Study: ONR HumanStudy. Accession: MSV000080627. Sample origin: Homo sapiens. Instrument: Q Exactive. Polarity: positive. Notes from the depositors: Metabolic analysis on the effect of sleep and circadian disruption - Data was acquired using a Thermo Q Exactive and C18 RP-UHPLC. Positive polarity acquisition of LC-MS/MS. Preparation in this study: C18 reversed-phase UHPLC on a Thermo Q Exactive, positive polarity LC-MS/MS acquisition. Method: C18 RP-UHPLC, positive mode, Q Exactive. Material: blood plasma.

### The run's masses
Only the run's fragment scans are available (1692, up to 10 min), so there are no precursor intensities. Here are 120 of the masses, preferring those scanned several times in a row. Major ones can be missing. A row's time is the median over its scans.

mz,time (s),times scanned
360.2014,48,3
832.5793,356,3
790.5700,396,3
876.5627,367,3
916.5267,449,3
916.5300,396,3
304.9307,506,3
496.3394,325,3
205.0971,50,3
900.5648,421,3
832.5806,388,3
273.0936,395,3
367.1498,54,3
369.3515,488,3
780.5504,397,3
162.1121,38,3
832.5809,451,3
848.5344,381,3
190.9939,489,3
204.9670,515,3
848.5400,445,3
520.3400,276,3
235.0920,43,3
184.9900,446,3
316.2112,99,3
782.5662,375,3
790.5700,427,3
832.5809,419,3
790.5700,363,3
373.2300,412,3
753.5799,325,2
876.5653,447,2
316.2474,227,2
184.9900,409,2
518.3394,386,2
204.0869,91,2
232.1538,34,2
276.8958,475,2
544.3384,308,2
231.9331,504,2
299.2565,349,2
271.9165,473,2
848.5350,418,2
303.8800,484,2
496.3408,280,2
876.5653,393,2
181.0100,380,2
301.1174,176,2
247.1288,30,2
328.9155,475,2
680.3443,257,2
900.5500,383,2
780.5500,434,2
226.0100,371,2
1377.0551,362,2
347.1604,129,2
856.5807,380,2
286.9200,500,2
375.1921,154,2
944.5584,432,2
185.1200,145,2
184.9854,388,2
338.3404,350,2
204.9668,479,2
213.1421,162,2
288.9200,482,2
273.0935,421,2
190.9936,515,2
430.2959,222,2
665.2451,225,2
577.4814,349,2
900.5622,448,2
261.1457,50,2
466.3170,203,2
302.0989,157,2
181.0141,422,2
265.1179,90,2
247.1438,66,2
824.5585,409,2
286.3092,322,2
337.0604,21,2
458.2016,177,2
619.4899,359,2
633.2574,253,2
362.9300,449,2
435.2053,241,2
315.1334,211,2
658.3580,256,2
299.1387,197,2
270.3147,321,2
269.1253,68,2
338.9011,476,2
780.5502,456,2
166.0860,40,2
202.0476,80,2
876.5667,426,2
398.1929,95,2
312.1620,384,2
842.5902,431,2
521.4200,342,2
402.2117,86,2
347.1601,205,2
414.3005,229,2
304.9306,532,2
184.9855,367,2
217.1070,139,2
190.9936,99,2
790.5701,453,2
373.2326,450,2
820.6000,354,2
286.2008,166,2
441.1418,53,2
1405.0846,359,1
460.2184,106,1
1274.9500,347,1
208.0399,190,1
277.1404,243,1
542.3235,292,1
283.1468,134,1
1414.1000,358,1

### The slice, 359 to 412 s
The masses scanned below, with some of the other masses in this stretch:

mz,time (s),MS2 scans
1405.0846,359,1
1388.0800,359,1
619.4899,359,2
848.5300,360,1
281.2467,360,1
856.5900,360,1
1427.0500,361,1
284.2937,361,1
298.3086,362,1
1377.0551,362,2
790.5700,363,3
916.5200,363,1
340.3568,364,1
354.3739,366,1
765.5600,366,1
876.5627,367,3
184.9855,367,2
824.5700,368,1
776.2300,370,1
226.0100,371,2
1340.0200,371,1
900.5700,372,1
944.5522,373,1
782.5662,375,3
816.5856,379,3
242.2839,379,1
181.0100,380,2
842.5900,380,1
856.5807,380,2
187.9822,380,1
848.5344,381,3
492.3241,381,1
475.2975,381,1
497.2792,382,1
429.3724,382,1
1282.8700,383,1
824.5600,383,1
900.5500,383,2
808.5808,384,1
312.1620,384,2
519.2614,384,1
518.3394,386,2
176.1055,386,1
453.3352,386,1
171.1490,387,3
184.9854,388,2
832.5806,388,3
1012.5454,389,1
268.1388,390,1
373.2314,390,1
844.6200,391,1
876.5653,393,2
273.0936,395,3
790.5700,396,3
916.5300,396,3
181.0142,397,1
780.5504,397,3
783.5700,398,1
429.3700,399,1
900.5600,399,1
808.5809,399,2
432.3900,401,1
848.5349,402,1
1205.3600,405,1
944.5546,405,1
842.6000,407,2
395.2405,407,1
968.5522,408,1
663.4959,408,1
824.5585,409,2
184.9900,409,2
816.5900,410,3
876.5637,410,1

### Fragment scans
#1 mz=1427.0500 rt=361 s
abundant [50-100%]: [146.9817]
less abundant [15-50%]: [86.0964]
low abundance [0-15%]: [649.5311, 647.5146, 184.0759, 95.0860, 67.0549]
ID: Low-mass fragments fit 95.0860 C7H11+, 86.0964 C5H12N+.

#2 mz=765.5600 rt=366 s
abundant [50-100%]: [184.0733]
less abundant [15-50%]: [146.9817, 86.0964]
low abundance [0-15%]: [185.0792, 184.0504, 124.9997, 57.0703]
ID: Low-mass fragments fit 86.0964 C5H12N+, 57.0703 C4H9+.

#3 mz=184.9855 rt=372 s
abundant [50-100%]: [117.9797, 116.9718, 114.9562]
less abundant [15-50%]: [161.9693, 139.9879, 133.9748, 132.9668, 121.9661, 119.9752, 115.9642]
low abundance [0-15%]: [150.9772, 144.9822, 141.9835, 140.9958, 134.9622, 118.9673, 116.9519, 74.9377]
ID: Reads as inorganic or metal-containing ion.

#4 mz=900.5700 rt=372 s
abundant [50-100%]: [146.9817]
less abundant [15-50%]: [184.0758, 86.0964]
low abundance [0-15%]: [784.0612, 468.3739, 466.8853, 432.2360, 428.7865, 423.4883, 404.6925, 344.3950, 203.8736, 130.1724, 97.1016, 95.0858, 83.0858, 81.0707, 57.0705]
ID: The ion is C49H84NNaO10P+. Another ion of the same compound would help confirm this.
Peak formulas, by exact mass: 184.0758 C12H10NO+; 146.9817 C2H5NaO4P+; 97.1016 C7H13+; 95.0858 C7H11+; 86.0964 C5H12N+; 83.0858 C6H11+; 81.0707 C6H9+; 57.0705 C4H9+

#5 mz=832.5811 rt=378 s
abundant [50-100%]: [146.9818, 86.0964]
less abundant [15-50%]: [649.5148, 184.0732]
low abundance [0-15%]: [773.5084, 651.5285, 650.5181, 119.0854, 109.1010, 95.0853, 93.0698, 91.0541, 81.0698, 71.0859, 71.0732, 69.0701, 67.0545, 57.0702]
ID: Ion C46H84NNaO8P+, likely [M+Na]+ of C46H84NO8P; structure open. Class: Glycerophospholipids.
Peak formulas, by exact mass: 773.5084 C43H75NaO8P+ (C3H9N lost); 146.9818 C2H5NaO4P+; 95.0853 C7H11+; 93.0698 C7H9+; 86.0964 C5H12N+; 81.0698 C6H9+; 69.0701 C5H9+; 67.0545 C5H7+; 57.0702 C4H9+

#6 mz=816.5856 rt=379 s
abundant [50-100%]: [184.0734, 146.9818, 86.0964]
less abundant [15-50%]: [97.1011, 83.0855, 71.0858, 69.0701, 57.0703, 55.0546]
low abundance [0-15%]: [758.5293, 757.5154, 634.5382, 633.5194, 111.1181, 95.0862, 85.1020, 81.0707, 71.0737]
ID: Ion formula probably C46H84NNaO7P+.
Peak formulas, by exact mass: 757.5154 C43H75NaO7P+ (C3H9N lost); 146.9818 C2H5NaO4P+; 97.1011 C7H13+; 95.0862 C7H11+; 86.0964 C5H12N+; 85.1020 C6H13+; 83.0855 C6H11+; 81.0707 C6H9+; 71.0858 C5H11+; 69.0701 C5H9+; 57.0703 C4H9+; 55.0546 C4H7+

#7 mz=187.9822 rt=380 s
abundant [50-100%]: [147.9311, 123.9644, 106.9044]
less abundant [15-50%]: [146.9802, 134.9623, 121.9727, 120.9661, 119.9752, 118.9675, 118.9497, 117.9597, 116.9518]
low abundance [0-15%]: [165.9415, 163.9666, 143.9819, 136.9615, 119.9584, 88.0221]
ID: Reads as inorganic or metal-containing ion.

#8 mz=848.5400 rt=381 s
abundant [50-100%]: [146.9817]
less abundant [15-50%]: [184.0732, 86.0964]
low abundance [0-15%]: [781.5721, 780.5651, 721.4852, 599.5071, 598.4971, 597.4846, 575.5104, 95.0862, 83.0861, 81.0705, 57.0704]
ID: Ion formula probably C45H80NNaO10P+. Another ion of the same compound would help confirm this.
Peak formulas, by exact mass: 146.9817 C2H5NaO4P+; 95.0862 C7H11+; 86.0964 C5H12N+; 81.0705 C6H9+

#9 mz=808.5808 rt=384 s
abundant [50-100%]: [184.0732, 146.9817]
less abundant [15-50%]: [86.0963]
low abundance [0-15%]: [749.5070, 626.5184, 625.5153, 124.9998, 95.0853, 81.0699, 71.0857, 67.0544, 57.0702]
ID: Ion formula probably C44H84NNaO8P+.
Peak formulas, by exact mass: 146.9817 C2H5NaO4P+; 95.0853 C7H11+; 86.0963 C5H12N+; 81.0699 C6H9+; 67.0544 C5H7+

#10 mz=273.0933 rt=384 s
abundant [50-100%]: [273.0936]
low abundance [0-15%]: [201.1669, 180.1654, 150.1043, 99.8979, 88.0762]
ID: Ion formula probably C10H18NaO7+. Another ion of the same compound would help confirm this.

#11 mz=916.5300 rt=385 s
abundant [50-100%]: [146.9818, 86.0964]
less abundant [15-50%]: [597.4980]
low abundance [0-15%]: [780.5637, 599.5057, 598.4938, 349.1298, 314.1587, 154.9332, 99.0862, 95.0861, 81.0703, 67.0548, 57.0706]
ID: Low-mass fragments fit 95.0861 C7H11+, 86.0964 C5H12N+, 81.0703 C6H9+, 57.0706 C4H9+.

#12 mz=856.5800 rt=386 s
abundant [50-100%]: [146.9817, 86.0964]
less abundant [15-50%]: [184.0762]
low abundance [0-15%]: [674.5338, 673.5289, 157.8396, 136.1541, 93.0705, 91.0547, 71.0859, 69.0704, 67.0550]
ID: Likely the lipid PC 40:6 (C48H84NO8P, [M+Na]+).
Peak formulas, by exact mass: 184.0762 C12H10NO+; 146.9817 C2H5NaO4P+; 91.0547 C7H7+; 86.0964 C5H12N+; 71.0859 C5H11+; 69.0704 C5H9+; 67.0550 C5H7+

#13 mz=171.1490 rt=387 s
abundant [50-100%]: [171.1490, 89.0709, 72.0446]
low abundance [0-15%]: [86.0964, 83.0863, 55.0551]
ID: Ion C9H19N2O+, likely [M+H]+ of C9H18N2O; structure open.
Structure candidates for C9H18N2O [M+H]+, most likely first: 3-Cyclohexyl-1,1-dimethylurea, CN(C)C(=O)NC1CCCCC1: 28%; something else: 72%
Peak formulas, by exact mass: 171.1490 precursor; 89.0709 C3H9N2O+ (C6H10 lost); 86.0964 C5H12N+ (C4H7NO lost); 83.0863 C6H11+ (C3H8N2O lost); 72.0446 C3H6NO+ (C6H13N lost); 55.0551 C4H7+ (C5H12N2O lost)

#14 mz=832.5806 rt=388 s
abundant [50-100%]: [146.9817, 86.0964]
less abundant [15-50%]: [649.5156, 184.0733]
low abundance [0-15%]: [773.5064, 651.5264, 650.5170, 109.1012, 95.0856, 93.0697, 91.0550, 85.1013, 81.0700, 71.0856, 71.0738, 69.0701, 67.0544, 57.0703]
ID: Ion C46H84NNaO8P+, likely [M+Na]+ of C46H84NO8P; structure open. Class: Glycerophospholipids.
Peak formulas, by exact mass: 773.5064 C43H75NaO8P+ (C3H9N lost); 146.9817 C2H5NaO4P+; 95.0856 C7H11+; 93.0697 C7H9+; 91.0550 C7H7+; 86.0964 C5H12N+; 81.0700 C6H9+; 71.0856 C5H11+; 67.0544 C5H7+; 57.0703 C4H9+

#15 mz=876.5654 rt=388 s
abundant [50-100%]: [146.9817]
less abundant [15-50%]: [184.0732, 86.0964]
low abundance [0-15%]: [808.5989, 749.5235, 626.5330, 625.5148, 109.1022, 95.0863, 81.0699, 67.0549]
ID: Low-mass fragments fit 95.0863 C7H11+, 86.0964 C5H12N+, 81.0699 C6H9+, 67.0549 C5H7+.

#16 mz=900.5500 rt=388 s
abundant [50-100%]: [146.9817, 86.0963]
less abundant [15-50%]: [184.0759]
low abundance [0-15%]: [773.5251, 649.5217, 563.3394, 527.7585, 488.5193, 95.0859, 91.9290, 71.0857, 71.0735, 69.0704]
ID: Low-mass fragments fit 95.0859 C7H11+, 86.0963 C5H12N+.

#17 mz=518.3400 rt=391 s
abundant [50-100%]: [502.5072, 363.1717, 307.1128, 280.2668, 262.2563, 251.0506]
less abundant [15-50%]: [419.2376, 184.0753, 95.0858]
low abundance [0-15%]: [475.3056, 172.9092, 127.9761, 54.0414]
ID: Ion formula probably C30H49NO4P+. A better scan would help confirm this. Much of the strong signal is not assigned to this ion.

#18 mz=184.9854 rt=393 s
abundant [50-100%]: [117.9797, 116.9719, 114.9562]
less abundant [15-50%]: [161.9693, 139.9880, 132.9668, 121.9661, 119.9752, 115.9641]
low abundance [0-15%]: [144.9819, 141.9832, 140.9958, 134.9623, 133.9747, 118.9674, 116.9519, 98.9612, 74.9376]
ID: Reads as inorganic or metal-containing ion.

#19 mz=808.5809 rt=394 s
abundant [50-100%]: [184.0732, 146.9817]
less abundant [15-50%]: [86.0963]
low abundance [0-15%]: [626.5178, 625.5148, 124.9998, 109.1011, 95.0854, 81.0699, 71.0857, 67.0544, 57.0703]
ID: Ion formula probably C44H84NNaO8P+.
Peak formulas, by exact mass: 146.9817 C2H5NaO4P+; 95.0854 C7H11+; 86.0963 C5H12N+; 81.0699 C6H9+; 67.0544 C5H7+

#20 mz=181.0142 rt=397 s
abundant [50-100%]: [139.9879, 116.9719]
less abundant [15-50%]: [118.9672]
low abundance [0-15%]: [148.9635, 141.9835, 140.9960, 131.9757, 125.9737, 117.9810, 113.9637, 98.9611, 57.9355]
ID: Reads as inorganic or metal-containing ion.

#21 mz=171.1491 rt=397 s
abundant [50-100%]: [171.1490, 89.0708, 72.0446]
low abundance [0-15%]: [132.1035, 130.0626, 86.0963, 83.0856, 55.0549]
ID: Ion C9H19N2O+, likely [M+H]+ of C9H18N2O; structure open.
Structure candidates for C9H18N2O [M+H]+, most likely first: 3-Cyclohexyl-1,1-dimethylurea, CN(C)C(=O)NC1CCCCC1: 27%; something else: 73%
Peak formulas, by exact mass: 171.1490 precursor; 89.0708 C3H9N2O+ (C6H10 lost); 86.0963 C5H12N+ (C4H7NO lost); 83.0856 C6H11+ (C3H8N2O lost); 72.0446 C3H6NO+ (C6H13N lost)

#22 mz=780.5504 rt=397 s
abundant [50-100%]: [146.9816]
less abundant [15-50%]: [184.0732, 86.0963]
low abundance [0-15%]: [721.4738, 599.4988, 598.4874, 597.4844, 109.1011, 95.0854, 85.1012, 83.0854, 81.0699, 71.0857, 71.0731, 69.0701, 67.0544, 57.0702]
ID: Ion formula probably C44H79NO8P+. Much of the strong signal is not assigned to this ion.

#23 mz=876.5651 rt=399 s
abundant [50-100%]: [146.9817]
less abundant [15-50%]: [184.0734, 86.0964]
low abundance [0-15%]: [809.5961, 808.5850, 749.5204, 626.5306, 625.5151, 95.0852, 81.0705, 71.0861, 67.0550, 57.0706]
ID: Low-mass fragments fit 95.0852 C7H11+, 86.0964 C5H12N+, 81.0705 C6H9+, 67.0550 C5H7+, 57.0706 C4H9+.

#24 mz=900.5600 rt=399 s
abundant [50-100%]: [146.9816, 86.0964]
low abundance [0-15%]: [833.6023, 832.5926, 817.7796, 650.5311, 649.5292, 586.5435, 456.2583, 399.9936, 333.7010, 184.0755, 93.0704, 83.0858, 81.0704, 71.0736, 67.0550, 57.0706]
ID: Low-mass fragments fit 86.0964 C5H12N+, 81.0704 C6H9+.

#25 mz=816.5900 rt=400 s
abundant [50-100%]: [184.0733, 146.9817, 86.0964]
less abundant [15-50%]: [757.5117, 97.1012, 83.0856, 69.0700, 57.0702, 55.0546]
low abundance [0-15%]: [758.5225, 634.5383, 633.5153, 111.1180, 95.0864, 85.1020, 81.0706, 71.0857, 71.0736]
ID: Ion formula probably C48H83NO7P+. Another ion of the same compound would help confirm this.
Peak formulas, by exact mass: 758.5225 C45H75O7P+•; 757.5117 C45H74O7P+ (C3H9N lost); 184.0733 C5H15NO4P+; 97.1012 C7H13+; 95.0864 C7H11+; 86.0964 C5H12N+; 85.1020 C6H13+; 83.0856 C6H11+; 81.0706 C6H9+; 71.0857 C5H11+; 69.0700 C5H9+; 57.0702 C4H9+; 55.0546 C4H7+

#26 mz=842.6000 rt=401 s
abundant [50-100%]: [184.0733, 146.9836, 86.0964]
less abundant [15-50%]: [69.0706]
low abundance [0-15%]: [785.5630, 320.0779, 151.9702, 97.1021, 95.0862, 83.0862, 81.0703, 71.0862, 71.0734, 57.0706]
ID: Low-mass fragments fit 95.0862 C7H11+, 86.0964 C5H12N+, 83.0862 C6H11+, 81.0703 C6H9+, 71.0862 C5H11+, 69.0706 C5H9+, 57.0706 C4H9+.

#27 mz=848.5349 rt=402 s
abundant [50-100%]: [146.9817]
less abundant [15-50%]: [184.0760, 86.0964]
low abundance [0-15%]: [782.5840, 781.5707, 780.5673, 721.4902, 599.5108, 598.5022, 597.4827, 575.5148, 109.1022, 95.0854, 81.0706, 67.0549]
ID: Low-mass fragments fit 95.0854 C7H11+, 86.0964 C5H12N+, 81.0706 C6H9+.

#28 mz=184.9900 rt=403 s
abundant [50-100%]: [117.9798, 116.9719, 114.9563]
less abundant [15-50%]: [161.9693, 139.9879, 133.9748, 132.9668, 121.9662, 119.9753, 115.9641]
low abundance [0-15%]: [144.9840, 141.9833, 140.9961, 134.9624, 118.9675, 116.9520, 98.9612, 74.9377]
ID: Reads as inorganic or metal-containing ion.

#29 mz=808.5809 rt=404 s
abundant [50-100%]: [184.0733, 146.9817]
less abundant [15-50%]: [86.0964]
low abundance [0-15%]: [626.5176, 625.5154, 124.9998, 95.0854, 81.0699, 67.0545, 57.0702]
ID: Ion formula probably C44H84NNaO8P+.
Peak formulas, by exact mass: 146.9817 C2H5NaO4P+; 95.0854 C7H11+; 86.0964 C5H12N+; 81.0699 C6H9+

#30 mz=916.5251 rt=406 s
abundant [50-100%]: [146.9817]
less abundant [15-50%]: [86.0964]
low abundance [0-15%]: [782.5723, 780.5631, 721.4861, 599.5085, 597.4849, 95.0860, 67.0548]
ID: Low-mass fragments fit 95.0860 C7H11+, 86.0964 C5H12N+.

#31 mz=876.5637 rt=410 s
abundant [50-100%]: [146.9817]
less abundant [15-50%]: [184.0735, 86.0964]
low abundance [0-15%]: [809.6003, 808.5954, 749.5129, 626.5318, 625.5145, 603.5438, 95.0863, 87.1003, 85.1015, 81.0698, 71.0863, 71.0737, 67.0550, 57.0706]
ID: Low-mass fragments fit 95.0863 C7H11+, 86.0964 C5H12N+, 81.0698 C6H9+, 67.0550 C5H7+, 57.0706 C4H9+.

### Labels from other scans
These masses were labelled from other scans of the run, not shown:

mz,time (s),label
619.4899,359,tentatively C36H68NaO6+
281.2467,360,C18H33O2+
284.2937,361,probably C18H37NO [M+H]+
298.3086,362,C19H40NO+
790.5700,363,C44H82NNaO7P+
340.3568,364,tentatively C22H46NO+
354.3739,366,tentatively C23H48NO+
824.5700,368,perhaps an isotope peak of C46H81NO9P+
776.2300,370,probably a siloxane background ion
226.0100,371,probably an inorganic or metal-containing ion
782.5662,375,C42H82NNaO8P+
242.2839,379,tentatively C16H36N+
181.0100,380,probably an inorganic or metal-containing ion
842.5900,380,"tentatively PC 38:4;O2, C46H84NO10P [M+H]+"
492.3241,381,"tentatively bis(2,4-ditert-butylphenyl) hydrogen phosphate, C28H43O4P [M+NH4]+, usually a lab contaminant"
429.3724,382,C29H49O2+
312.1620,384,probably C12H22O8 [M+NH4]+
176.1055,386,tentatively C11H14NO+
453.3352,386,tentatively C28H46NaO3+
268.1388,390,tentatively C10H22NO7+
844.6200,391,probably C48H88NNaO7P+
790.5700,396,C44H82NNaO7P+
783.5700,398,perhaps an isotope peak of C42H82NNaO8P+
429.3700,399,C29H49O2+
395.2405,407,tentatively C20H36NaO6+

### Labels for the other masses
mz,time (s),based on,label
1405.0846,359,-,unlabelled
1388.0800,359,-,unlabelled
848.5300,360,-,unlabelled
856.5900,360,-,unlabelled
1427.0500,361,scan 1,unlabelled
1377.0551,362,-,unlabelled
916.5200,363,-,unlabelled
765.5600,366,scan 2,unlabelled
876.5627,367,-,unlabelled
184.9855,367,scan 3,probably an inorganic or metal-containing ion
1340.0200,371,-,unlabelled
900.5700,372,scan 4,probably C49H84NNaO10P+
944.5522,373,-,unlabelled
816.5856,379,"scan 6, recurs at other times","tentatively C46H84NNaO7P+ (perhaps background, or a peak's tail)"
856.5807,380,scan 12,"likely PC 40:6, C48H84NO8P [M+Na]+"
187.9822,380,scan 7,probably an inorganic or metal-containing ion
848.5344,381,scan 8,tentatively C45H80NNaO10P+
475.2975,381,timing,"probably [M+H]+ of the molecule that gives 492.3241 (C28H43O4P), usually a lab contaminant"
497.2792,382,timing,"probably [M+Na]+ of the molecule that gives 492.3241 (C28H43O4P), usually a lab contaminant"
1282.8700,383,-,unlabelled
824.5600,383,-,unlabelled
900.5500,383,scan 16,unlabelled
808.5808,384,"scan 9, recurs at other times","tentatively C44H84NNaO8P+ (perhaps background, or a peak's tail)"
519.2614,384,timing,"probably [M+2Na-H]+ of the molecule that gives 492.3241 (C28H43O4P), usually a lab contaminant"
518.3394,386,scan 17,tentatively C30H49NO4P+ (the spectrum may be mixed)
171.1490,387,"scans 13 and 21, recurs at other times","probably C9H18N2O [M+H]+ (perhaps background, or a peak's tail)"
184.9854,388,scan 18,probably an inorganic or metal-containing ion
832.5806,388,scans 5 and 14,probably C46H84NO8P [M+Na]+
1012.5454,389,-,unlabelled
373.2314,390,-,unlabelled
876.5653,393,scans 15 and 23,unlabelled
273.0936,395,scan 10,tentatively C10H18NaO7+
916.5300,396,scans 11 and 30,unlabelled
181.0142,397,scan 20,probably an inorganic or metal-containing ion
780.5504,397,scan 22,tentatively C44H79NO8P+ (the spectrum may be mixed)
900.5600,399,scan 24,unlabelled
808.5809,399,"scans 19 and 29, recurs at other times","tentatively C44H84NNaO8P+ (perhaps background, or a peak's tail)"
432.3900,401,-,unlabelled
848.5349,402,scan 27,unlabelled
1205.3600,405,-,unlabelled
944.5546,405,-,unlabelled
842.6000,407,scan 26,unlabelled
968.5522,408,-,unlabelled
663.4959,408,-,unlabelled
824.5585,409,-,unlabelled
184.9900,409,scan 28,probably an inorganic or metal-containing ion
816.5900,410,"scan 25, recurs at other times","tentatively C48H83NO7P+ (perhaps background, or a peak's tail)"
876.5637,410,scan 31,unlabelled

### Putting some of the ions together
- At 381 s, 4 masses probably come from one molecule, tentatively bis(2,4-ditert-butylphenyl) hydrogen phosphate (C28H43O4P), usually a lab contaminant: 492.3241 [M+NH4]+, 475.2975 [M+H]+, 497.2792 [M+Na]+ and 519.2614 [M+2Na-H]+.